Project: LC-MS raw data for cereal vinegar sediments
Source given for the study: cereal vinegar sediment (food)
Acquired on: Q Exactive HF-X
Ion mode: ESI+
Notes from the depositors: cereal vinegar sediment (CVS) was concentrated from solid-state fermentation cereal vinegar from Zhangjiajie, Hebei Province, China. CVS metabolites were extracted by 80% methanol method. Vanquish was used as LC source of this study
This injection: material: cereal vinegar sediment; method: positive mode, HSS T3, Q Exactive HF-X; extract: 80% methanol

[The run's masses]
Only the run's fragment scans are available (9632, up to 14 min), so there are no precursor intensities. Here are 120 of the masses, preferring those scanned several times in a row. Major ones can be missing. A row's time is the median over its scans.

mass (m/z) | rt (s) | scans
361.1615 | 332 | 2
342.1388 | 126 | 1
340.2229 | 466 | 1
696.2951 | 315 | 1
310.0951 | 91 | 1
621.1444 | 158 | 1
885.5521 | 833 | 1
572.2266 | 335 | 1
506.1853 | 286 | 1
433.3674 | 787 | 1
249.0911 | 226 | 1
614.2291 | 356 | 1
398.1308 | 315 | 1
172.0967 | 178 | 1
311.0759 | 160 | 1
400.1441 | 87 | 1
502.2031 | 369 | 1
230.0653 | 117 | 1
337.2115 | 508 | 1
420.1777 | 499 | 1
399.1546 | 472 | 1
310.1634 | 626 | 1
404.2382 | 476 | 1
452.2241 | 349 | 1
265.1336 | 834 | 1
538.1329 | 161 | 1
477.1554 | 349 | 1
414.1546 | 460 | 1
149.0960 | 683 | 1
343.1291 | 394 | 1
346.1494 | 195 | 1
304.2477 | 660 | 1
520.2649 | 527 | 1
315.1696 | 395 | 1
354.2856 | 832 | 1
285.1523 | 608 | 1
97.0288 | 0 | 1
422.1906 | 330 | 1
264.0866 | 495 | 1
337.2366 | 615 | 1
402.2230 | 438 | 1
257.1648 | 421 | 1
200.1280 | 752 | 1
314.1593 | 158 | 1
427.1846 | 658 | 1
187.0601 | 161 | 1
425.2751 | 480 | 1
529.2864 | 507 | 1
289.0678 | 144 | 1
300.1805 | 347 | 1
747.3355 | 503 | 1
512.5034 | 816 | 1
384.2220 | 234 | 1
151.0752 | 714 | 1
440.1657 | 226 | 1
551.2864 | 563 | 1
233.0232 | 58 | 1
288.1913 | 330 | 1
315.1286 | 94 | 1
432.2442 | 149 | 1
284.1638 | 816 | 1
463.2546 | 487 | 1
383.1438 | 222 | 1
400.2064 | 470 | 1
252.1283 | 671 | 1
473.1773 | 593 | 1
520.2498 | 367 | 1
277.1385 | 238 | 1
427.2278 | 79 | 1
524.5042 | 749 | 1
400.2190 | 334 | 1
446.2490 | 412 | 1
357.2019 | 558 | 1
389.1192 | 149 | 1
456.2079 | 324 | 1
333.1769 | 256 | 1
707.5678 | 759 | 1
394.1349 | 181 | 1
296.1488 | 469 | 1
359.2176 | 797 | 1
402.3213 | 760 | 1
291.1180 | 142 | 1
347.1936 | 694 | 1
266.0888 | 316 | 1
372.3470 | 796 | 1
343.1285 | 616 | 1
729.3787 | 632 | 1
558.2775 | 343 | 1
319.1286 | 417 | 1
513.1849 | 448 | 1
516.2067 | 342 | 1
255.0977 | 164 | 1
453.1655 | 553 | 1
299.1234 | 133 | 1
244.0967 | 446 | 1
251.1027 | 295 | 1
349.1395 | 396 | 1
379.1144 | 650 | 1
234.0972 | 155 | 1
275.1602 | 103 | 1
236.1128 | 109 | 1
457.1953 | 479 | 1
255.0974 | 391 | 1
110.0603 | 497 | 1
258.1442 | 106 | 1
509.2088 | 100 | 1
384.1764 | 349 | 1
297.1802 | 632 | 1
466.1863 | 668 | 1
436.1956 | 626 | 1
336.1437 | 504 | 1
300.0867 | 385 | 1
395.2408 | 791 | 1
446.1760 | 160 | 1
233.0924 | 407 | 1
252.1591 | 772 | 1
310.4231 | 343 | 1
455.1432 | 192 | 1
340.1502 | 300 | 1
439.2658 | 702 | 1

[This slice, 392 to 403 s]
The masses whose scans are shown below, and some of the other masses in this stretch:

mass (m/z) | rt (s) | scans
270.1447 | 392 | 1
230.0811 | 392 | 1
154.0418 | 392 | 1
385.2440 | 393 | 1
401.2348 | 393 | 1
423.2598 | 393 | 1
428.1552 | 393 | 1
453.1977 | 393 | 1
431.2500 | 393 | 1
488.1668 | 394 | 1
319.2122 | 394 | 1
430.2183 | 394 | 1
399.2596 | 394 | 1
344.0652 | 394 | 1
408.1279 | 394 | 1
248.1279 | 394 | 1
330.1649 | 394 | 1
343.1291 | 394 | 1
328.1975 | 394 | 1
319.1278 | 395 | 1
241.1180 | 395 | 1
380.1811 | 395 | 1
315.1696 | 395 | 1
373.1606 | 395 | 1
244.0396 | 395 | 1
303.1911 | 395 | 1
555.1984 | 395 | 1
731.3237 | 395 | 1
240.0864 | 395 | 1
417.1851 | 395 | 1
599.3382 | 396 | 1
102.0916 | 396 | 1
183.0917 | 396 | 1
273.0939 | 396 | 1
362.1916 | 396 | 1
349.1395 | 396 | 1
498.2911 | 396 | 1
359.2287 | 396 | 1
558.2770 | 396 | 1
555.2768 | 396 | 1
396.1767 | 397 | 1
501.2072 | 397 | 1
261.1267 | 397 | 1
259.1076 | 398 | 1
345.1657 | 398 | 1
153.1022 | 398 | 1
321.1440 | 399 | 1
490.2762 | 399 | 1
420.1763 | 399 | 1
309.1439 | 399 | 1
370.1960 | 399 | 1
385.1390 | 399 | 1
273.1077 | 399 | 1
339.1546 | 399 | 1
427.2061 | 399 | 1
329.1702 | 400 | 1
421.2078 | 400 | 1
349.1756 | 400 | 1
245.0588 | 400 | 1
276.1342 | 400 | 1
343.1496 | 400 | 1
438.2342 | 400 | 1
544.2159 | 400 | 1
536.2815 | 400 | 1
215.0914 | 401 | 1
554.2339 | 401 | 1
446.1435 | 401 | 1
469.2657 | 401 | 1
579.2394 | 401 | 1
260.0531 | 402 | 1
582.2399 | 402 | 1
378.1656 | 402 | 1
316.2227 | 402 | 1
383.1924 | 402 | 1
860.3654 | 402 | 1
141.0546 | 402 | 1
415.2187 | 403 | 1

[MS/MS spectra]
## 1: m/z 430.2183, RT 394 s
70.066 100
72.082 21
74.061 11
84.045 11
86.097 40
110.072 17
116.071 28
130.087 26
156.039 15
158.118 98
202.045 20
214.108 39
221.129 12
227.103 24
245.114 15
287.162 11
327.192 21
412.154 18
Likely formula C19H31N3O8 ([M+H]+, ion C19H32N3O8+).
Peaks:
- 70.066 C4H8N+
- 72.082 C4H10N+
- 74.061 C3H8NO+
- 84.045 C4H6NO+
- 86.097 C5H12N+
- 110.072 C5H8N3+
- 116.071 C5H10NO2+
- 130.087 C6H12NO2+
- 158.118 C8H16NO2+
- 214.108 C10H16NO4+
- 221.129 C12H17N2O2+
- 227.103 C10H15N2O4+
- 245.114 C10H17N2O5+
- 287.162 C13H23N2O5+
- 327.192 C16H27N2O5+

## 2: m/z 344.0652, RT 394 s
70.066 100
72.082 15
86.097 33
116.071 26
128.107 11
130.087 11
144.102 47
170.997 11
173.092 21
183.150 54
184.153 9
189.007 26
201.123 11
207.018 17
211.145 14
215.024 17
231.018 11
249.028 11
Mass differences fit C5H7NO3 to 215.024. Small ions: 173.092 C7H13N2O3+, 144.102 C7H14NO2+, 130.087 C6H12NO2+, 128.107 C7H14NO+, 116.071 C5H10NO2+, 86.097 C5H12N+, 72.082 C4H10N+, 70.066 C4H8N+. Often a marker: 86.097 (leucine or isoleucine immonium), 70.066 (proline immonium); isomers are possible.

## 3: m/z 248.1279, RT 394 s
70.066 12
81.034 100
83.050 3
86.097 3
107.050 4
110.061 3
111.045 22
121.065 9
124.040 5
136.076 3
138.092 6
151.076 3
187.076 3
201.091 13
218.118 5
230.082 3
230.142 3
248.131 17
Likely formula C14H17NO3 ([M+H]+, ion C14H18NO3+).
Peaks:
- 70.066 C4H8N+
- 81.034 C5H5O+
- 111.045 C6H7O2+
- 121.065 C8H9O+
- 124.040 C6H6NO2+
- 138.092 C8H12NO+
- 201.091 C13H13O2+ (CH5NO lost)
- 218.118 C13H16NO2+ (CH2O lost)
- 248.131 C14H18NO3+ precursor

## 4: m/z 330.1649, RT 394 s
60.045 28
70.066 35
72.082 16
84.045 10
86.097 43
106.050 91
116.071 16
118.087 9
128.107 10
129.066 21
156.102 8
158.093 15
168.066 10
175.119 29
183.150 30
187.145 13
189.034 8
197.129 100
The ion is C14H24N3O6+.
Peaks:
- 60.045 C2H6NO+
- 70.066 C4H8N+
- 72.082 C4H10N+
- 84.045 C4H6NO+
- 86.097 C5H12N+
- 106.050 C3H8NO3+
- 116.071 C5H10NO2+
- 118.087 C5H12NO2+
- 128.107 C7H14NO+
- 129.066 C5H9N2O2+
- 156.102 C8H14NO2+
- 158.093 C6H12N3O2+
- 168.066 C8H10NO3+
- 183.150 C10H19N2O+
- 187.145 C9H19N2O2+
- 197.129 C10H17N2O2+

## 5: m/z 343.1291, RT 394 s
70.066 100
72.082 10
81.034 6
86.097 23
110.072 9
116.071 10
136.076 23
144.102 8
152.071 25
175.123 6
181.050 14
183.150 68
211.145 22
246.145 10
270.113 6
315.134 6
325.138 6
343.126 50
Small ions: 152.071 C8H10NO2+, 144.102 C7H14NO2+, 136.076 C8H10NO+, 116.071 C5H10NO2+, 110.072 C5H8N3+, 86.097 C5H12N+, 81.034 C5H5O+, 72.082 C4H10N+, 70.066 C4H8N+. Often a marker: 136.076 (tyrosine immonium), 86.097 (leucine or isoleucine immonium), 70.066 (proline immonium); isomers are possible. Ranked ion formulas (unconfirmed): C18H19N2O5+, score 0.20.

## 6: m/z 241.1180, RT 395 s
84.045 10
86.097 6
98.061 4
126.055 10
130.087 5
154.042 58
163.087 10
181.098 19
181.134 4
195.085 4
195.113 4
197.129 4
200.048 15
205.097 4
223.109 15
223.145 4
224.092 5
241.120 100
The ion is C11H17N2O4+.
Peaks:
- 84.045 C4H6NO+
- 86.097 C5H12N+
- 98.061 C5H8NO+
- 126.055 C6H8NO2+
- 130.087 C6H12NO2+
- 154.042 C11H6O+•
- 163.087 C9H11N2O+ (C2H6O3 lost)
- 181.098 C9H13N2O2+ (C2H4O2 lost)
- 195.113 C10H15N2O2+ (CH2O2 lost)
- 197.129 C10H17N2O2+ (CO2 lost)
- 205.097 C11H13N2O2+ (2 H2O lost)
- 223.109 C11H15N2O3+ (H2O lost)
- 224.092 C11H14NO4+ (NH3 lost)
- 241.120 C11H17N2O4+ precursor

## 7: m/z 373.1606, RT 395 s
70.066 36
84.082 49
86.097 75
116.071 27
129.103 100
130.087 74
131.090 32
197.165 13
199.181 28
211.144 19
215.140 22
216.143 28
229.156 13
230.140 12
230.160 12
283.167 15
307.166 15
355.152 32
Ion formula probably C16H25N2O8+.
Peaks:
- 70.066 C4H8N+
- 84.082 C5H10N+
- 86.097 C5H12N+
- 116.071 C5H10NO2+
- 129.103 C6H13N2O+
- 130.087 C6H12NO2+
- 211.144 C11H19N2O2+
- 215.140 C10H19N2O3+
- 229.156 C11H21N2O3+
- 230.140 C11H20NO4+
- 283.167 C14H23N2O4+ (C2H2O4 lost)
- 355.152 C16H23N2O7+ (H2O lost)

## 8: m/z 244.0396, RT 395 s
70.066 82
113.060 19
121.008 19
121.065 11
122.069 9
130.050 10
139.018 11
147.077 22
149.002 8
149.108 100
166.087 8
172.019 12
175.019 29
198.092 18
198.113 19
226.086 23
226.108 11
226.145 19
Small ions: 130.050 C5H8NO3+, 121.065 C8H9O+, 113.060 C6H9O2+, 70.066 C4H8N+. Often a marker: 70.066 (proline immonium); isomers are possible.

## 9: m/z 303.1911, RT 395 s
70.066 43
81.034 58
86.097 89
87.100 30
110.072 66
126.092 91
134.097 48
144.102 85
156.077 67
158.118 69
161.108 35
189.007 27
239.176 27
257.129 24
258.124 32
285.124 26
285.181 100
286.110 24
Likely formula C14H26N2O5 ([M+H]+, ion C14H27N2O5+).
Peaks:
- 70.066 C4H8N+
- 81.034 C5H5O+
- 86.097 C5H12N+
- 126.092 C7H12NO+
- 134.097 C9H12N+
- 144.102 C7H14NO2+
- 158.118 C8H16NO2+
- 161.108 C10H13N2+
- 239.176 C13H23N2O2+ (CH2O2 + H2O lost)
- 285.181 C14H25N2O4+ (H2O lost)

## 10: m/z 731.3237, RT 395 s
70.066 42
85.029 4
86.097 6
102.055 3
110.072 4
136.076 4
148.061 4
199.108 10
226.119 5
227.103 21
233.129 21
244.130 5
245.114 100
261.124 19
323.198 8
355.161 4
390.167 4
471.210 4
Likely formula C34H46N6O12 ([M+H]+, ion C34H47N6O12+). Class: Polypeptides.
Peaks:
- 70.066 C4H8N+
- 85.029 C4H5O2+
- 86.097 C5H12N+
- 136.076 C8H10NO+
- 148.061 C5H10NO4+
- 199.108 C9H15N2O3+
- 226.119 C10H16N3O3+
- 227.103 C10H15N2O4+
- 233.129 C13H17N2O2+
- 244.130 C10H18N3O4+
- 245.114 C10H17N2O5+
- 261.124 C14H17N2O3+
- 355.161 C14H27O10+
- 390.167 C19H24N3O6+

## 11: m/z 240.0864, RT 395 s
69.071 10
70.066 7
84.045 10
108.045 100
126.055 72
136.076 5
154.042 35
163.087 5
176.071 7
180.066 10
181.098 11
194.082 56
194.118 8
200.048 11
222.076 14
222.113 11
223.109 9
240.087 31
Likely formula C11H13NO5 ([M+H]+, ion C11H14NO5+).
Peaks:
- 69.071 C5H9+
- 70.066 C4H8N+
- 84.045 C4H6NO+
- 108.045 C6H6NO+
- 126.055 C6H8NO2+
- 136.076 C8H10NO+
- 176.071 C10H10NO2+ (CH2O2 + H2O lost)
- 180.066 C9H10NO3+ (C2H4O2 lost)
- 194.082 C10H12NO3+ (CH2O2 lost)
- 222.076 C11H12NO4+ (H2O lost)
- 240.087 C11H14NO5+ precursor

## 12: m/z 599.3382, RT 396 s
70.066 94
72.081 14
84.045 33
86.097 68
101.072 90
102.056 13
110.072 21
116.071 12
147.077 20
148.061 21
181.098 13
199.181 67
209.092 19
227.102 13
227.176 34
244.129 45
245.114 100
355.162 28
Likely formula C27H46N6O9 ([M+H]+, ion C27H47N6O9+).
Peaks:
- 70.066 C4H8N+
- 72.081 C4H10N+
- 84.045 C4H6NO+
- 86.097 C5H12N+
- 101.072 C4H9N2O+
- 102.056 C4H8NO2+
- 110.072 C5H8N3+
- 116.071 C5H10NO2+
- 147.077 C5H11N2O3+
- 148.061 C5H10NO4+
- 181.098 C9H13N2O2+
- 199.181 C11H23N2O+
- 209.092 C10H13N2O3+
- 227.102 C8H13N5O3+•
- 227.176 C12H23N2O2+
- 244.129 C10H18N3O4+
- 245.114 C10H17N2O5+
- 355.162 C15H23N4O6+

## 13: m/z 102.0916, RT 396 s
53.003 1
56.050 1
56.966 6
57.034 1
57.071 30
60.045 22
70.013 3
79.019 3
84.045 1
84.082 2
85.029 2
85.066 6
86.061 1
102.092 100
The ion is C5H12NO+.
Peaks:
- 57.071 C4H9+ (CH3NO lost)
- 60.045 C2H6NO+ (C3H6 lost)
- 84.082 C5H10N+ (H2O lost)
- 85.066 C5H9O+ (NH3 lost)
- 102.092 C5H12NO+ precursor

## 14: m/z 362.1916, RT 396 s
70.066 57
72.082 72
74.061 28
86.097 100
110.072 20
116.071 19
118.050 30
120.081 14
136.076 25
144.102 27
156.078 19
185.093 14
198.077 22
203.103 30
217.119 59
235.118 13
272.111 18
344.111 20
Likely formula C15H27N3O7 ([M+H]+, ion C15H28N3O7+).
Peaks:
- 70.066 C4H8N+
- 72.082 C4H10N+
- 74.061 C3H8NO+
- 86.097 C5H12N+
- 110.072 C5H8N3+
- 116.071 C5H10NO2+
- 118.050 C4H8NO3+
- 120.081 C8H10N+
- 136.076 C8H10NO+
- 144.102 C7H14NO2+
- 156.078 C6H10N3O2+
- 185.093 C8H13N2O3+
- 198.077 C9H12NO4+
- 203.103 C8H15N2O4+
- 217.119 C9H17N2O4+
- 235.118 C10H19O6+

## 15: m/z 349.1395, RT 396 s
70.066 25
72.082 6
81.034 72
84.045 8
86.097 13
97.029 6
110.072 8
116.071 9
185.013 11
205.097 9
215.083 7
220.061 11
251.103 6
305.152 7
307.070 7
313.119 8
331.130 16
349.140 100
Likely formula C17H20N2O6 ([M+H]+, ion C17H21N2O6+).
Peaks:
- 70.066 C4H8N+
- 72.082 C4H10N+
- 81.034 C5H5O+
- 84.045 C4H6NO+
- 86.097 C5H12N+
- 97.029 C5H5O2+
- 116.071 C5H10NO2+
- 205.097 C11H13N2O2+
- 215.083 C12H11N2O2+
- 220.061 C11H10NO4+
- 251.103 C12H15N2O4+ (C5H6O2 lost)
- 305.152 C16H21N2O4+ (CO2 lost)
- 313.119 C17H17N2O4+ (2 H2O lost)
- 331.130 C17H19N2O5+ (H2O lost)
- 349.140 C17H21N2O6+ precursor

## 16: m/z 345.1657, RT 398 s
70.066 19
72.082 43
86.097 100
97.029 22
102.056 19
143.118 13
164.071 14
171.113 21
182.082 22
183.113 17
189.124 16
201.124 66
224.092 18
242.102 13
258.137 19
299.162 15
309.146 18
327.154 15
The ion is C15H25N2O7+.
Peaks:
- 70.066 C4H8N+
- 72.082 C4H10N+
- 86.097 C5H12N+
- 97.029 C5H5O2+
- 102.056 C4H8NO2+
- 143.118 C7H15N2O+
- 164.071 C9H10NO2+
- 171.113 C8H15N2O2+
- 182.082 C9H12NO3+
- 183.113 C9H15N2O2+
- 189.124 C8H17N2O3+
- 201.124 C9H17N2O3+
- 224.092 C11H14NO4+
- 299.162 C14H23N2O5+ (CH2O2 lost)
- 309.146 C15H21N2O5+ (2 H2O lost)

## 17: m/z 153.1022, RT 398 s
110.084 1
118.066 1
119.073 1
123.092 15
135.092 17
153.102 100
The ion is C8H13N2O+.
Peaks:
- 118.066 C8H8N+ (H2O + NH3 lost)
- 123.092 C7H11N2+ (CH2O lost)
- 135.092 C8H11N2+ (H2O lost)
- 153.102 C8H13N2O+ precursor

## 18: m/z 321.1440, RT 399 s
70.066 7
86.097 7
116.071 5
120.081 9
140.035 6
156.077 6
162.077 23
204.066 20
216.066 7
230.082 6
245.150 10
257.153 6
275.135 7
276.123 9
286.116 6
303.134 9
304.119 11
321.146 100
Ion formula probably C16H21N2O5+.
Peaks:
- 70.066 C4H8N+
- 86.097 C5H12N+
- 116.071 C5H10NO2+
- 120.081 C8H10N+
- 140.035 C6H6NO3+
- 162.077 C6H12NO4+
- 204.066 C11H10NO3+
- 216.066 C12H10NO3+
- 230.082 C13H12NO3+ (C3H9NO2 lost)
- 304.119 C16H18NO5+ (NH3 lost)
- 321.146 C16H21N2O5+ precursor

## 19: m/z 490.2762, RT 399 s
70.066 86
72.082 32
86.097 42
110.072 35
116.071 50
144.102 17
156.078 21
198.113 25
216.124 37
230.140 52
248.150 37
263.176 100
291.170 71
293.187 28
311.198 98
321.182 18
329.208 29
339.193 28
Small ions: 156.078 C6H10N3O2+, 116.071 C5H10NO2+, 110.072 C5H8N3+, 86.097 C5H12N+, 72.082 C4H10N+, 70.066 C4H8N+. Often a marker: 110.072 (histidine immonium), 86.097 (leucine or isoleucine immonium), 70.066 (proline immonium); isomers are possible.

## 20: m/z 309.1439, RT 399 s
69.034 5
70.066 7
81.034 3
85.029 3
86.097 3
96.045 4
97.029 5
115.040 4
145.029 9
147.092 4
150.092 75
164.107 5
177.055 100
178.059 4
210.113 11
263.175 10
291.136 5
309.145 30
The ion is C15H21N2O5+.
Peaks:
- 69.034 C4H5O+
- 70.066 C4H8N+
- 97.029 C5H5O2+
- 145.029 C9H5O2+
- 150.092 C9H12NO+
- 164.107 C10H14NO+
- 177.055 C10H9O3+
- 210.113 C11H16NO3+ (C4H5NO2 lost)
- 291.136 C15H19N2O4+ (H2O lost)
- 309.145 C15H21N2O5+ precursor

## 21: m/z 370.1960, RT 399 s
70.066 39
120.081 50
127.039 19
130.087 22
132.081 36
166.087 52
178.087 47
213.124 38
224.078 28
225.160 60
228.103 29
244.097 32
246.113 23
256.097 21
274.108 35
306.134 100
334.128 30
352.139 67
Small ions: 132.081 C9H10N+, 130.087 C6H12NO2+, 127.039 C6H7O3+, 120.081 C8H10N+, 70.066 C4H8N+. Often a marker: 120.081 (phenylalanine immonium), 70.066 (proline immonium); isomers are possible.

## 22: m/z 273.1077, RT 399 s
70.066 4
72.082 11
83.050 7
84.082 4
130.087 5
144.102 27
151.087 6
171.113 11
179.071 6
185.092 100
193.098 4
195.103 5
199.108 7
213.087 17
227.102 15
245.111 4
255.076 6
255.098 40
Likely formula C11H16N2O6 ([M+H]+, ion C11H17N2O6+). Class: Carboxylic acids and derivatives.
Peaks:
- 72.082 C4H10N+
- 83.050 C5H7O+
- 130.087 C6H12NO2+
- 144.102 C7H14NO2+
- 151.087 C8H11N2O+
- 171.113 C8H15N2O2+
- 179.071 C10H11O3+ (CH6N2O3 lost)
- 185.092 C8H13N2O3+ (C3H4O3 lost)
- 199.108 C9H15N2O3+ (C2H2O3 lost)
- 213.087 C9H13N2O4+ (C2H4O2 lost)
- 255.098 C11H15N2O5+ (H2O lost)

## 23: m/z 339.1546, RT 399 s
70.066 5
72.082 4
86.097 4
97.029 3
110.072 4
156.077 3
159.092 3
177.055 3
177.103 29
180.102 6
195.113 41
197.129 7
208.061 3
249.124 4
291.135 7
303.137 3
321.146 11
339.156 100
The ion is C16H23N2O6+.
Peaks:
- 70.066 C4H8N+
- 72.082 C4H10N+
- 86.097 C5H12N+
- 97.029 C5H5O2+
- 159.092 C10H11N2+
- 177.055 C10H9O3+
- 177.103 C10H13N2O+
- 180.102 C10H14NO2+
- 195.113 C10H15N2O2+
- 197.129 C10H17N2O2+
- 208.061 C10H10NO4+
- 249.124 C13H17N2O3+ (C3H6O3 lost)
- 291.135 C15H19N2O4+ (CH4O2 lost)
- 321.146 C16H21N2O5+ (H2O lost)
- 339.156 C16H23N2O6+ precursor

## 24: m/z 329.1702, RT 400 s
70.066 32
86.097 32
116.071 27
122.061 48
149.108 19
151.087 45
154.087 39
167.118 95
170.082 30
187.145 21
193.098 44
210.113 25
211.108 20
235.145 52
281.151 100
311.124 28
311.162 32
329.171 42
Ion formula probably C15H25N2O6+.
Peaks:
- 70.066 C4H8N+
- 86.097 C5H12N+
- 116.071 C5H10NO2+
- 122.061 C7H8NO+
- 149.108 C9H13N2+
- 151.087 C8H11N2O+
- 154.087 C8H12NO2+
- 167.118 C9H15N2O+
- 170.082 C8H12NO3+
- 187.145 C9H19N2O2+
- 193.098 C10H13N2O2+
- 210.113 C11H16NO3+
- 211.108 C10H15N2O3+
- 235.145 C13H19N2O2+ (C2H6O4 lost)
- 281.151 C14H21N2O4+ (CH4O2 lost)
- 311.162 C15H23N2O5+ (H2O lost)
- 329.171 C15H25N2O6+ precursor

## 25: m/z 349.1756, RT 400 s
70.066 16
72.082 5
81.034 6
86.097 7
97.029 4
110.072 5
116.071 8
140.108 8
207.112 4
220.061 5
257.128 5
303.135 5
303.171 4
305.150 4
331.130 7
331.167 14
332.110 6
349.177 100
Likely formula C18H24N2O5 ([M+H]+, ion C18H25N2O5+).
Structure candidates for C18H24N2O5 [M+H]+, most likely first:
- Enalaprilat, CC(NC(CCc1ccccc1)C(=O)O)C(=O)N1CCCC1C(=O)O (45%)
- not listed (55%)
Peaks:
- 70.066 C4H8N+
- 72.082 C4H10N+
- 81.034 C5H5O+
- 86.097 C5H12N+
- 97.029 C5H5O2+
- 116.071 C5H10NO2+
- 140.108 C8H14NO+
- 220.061 C11H10NO4+
- 257.128 C12H19NO5+•
- 303.135 C16H19N2O4+ (C2H6O lost)
- 303.171 C17H23N2O3+ (CH2O2 lost)
- 331.167 C18H23N2O4+ (H2O lost)
- 349.177 C18H25N2O5+ precursor

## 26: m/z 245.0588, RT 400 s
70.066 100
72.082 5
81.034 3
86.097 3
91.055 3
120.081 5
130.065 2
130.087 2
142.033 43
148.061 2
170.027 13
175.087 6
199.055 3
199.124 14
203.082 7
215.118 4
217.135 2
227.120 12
Ion formula probably C9H13N2O4S+.
Peaks:
- 70.066 C4H8N+
- 72.082 C4H10N+
- 120.081 C8H10N+
- 142.033 C6H8NOS+
- 170.027 C7H8NO2S+ (C2H5NO2 lost)

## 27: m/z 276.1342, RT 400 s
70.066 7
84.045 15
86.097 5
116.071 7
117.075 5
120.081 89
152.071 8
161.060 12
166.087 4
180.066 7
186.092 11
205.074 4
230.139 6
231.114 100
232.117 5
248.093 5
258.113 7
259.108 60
The ion is C14H18N3O3+.
Peaks:
- 70.066 C4H8N+
- 84.045 C4H6NO+
- 86.097 C5H12N+
- 116.071 C5H10NO2+
- 120.081 C8H10N+
- 152.071 C8H10NO2+
- 161.060 C10H9O2+
- 166.087 C9H12NO2+
- 180.066 C9H10NO3+ (C5H8N2 lost)
- 186.092 C12H12NO+ (C2H6N2O2 lost)
- 231.114 C13H15N2O2+ (CH3NO lost)
- 259.108 C14H15N2O3+ (NH3 lost)

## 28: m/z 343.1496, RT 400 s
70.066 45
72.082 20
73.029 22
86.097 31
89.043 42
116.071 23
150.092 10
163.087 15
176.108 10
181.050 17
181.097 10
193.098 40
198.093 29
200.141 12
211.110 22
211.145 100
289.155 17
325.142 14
The ion is C15H23N2O7+. Another ion of the same compound would help confirm this.
Peaks:
- 70.066 C4H8N+
- 72.082 C4H10N+
- 73.029 C3H5O2+
- 86.097 C5H12N+
- 116.071 C5H10NO2+
- 150.092 C9H12NO+
- 163.087 C9H11N2O+
- 176.108 C11H14NO+
- 181.050 C9H9O4+
- 181.097 C9H13N2O2+
- 193.098 C10H13N2O2+
- 198.093 C13H12NO+
- 211.145 C11H19N2O2+
- 325.142 C15H21N2O6+ (H2O lost)

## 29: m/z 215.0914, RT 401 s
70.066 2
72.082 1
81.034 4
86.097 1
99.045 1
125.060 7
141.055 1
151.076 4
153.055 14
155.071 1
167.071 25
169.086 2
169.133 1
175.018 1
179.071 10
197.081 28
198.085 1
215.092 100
Likely formula C10H14O5 ([M+H]+, ion C10H15O5+).
Peaks:
- 81.034 C5H5O+
- 125.060 C7H9O2+ (C3H6O3 lost)
- 151.076 C9H11O2+ (CH2O2 + H2O lost)
- 153.055 C8H9O3+ (C2H6O2 lost)
- 167.071 C9H11O3+ (CH4O2 lost)
- 169.086 C9H13O3+ (CH2O2 lost)
- 179.071 C10H11O3+ (2 H2O lost)
- 197.081 C10H13O4+ (H2O lost)
- 215.092 C10H15O5+ precursor

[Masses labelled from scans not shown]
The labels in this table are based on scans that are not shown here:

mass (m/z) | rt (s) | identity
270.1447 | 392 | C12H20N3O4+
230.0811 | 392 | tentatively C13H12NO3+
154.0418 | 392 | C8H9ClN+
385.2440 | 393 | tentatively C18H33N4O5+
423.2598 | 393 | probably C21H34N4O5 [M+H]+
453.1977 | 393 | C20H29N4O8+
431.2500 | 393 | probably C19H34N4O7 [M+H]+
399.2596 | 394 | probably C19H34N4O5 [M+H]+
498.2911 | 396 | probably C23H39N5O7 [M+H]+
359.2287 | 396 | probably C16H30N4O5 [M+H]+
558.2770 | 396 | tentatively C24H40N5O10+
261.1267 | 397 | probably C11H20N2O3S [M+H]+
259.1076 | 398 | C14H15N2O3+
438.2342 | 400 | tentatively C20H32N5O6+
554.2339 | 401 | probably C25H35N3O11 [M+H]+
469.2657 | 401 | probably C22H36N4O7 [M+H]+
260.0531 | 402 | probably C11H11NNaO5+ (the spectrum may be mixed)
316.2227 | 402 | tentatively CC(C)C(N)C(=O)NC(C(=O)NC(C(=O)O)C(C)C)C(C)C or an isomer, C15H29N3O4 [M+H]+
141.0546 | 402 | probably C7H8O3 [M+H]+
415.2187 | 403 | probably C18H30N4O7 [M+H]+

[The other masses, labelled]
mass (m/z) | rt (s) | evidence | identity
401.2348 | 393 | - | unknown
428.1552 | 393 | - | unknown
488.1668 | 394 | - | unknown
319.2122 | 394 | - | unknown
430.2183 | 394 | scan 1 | probably C19H31N3O8 [M+H]+
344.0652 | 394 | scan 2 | unknown
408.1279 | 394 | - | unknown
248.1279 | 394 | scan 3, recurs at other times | probably C14H17NO3 [M+H]+ (perhaps background, or a peak's tail)
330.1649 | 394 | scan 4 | C14H24N3O6+
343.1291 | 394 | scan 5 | unknown
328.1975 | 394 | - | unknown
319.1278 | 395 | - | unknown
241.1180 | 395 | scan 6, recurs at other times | C11H17N2O4+ (perhaps background, or a peak's tail)
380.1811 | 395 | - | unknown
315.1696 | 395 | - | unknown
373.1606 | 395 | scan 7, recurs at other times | tentatively C16H25N2O8+ (perhaps background, or a peak's tail)
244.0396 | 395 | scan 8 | unknown
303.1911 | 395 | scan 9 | probably C14H26N2O5 [M+H]+
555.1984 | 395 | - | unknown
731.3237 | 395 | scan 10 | probably C34H46N6O12 [M+H]+
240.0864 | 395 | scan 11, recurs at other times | probably C11H13NO5 [M+H]+ (perhaps background, or a peak's tail)
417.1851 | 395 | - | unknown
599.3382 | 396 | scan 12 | probably C27H46N6O9 [M+H]+
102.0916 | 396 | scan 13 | C5H12NO+
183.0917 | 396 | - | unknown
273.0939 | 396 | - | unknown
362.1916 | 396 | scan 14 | probably C15H27N3O7 [M+H]+
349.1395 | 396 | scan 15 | probably C17H20N2O6 [M+H]+
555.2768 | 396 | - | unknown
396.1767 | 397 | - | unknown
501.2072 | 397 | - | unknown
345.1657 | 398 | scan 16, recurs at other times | C15H25N2O7+ (perhaps background, or a peak's tail)
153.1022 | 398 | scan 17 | C8H13N2O+
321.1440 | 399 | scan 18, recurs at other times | tentatively C16H21N2O5+ (perhaps background, or a peak's tail)
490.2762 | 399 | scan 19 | unknown
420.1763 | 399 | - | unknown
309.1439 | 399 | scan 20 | C15H21N2O5+
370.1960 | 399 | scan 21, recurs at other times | unknown (perhaps background, or a peak's tail)
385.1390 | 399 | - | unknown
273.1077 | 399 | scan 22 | probably C11H16N2O6 [M+H]+
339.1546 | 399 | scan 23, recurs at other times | C16H23N2O6+ (perhaps background, or a peak's tail)
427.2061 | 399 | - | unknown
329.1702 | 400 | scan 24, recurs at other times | tentatively C15H25N2O6+ (perhaps background, or a peak's tail)
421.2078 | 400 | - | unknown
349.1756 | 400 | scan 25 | probably C18H24N2O5 [M+H]+
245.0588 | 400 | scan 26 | tentatively C9H13N2O4S+
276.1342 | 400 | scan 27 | C14H18N3O3+
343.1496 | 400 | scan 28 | probably C15H23N2O7+
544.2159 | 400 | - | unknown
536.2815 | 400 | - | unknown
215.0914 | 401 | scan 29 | probably C10H14O5 [M+H]+
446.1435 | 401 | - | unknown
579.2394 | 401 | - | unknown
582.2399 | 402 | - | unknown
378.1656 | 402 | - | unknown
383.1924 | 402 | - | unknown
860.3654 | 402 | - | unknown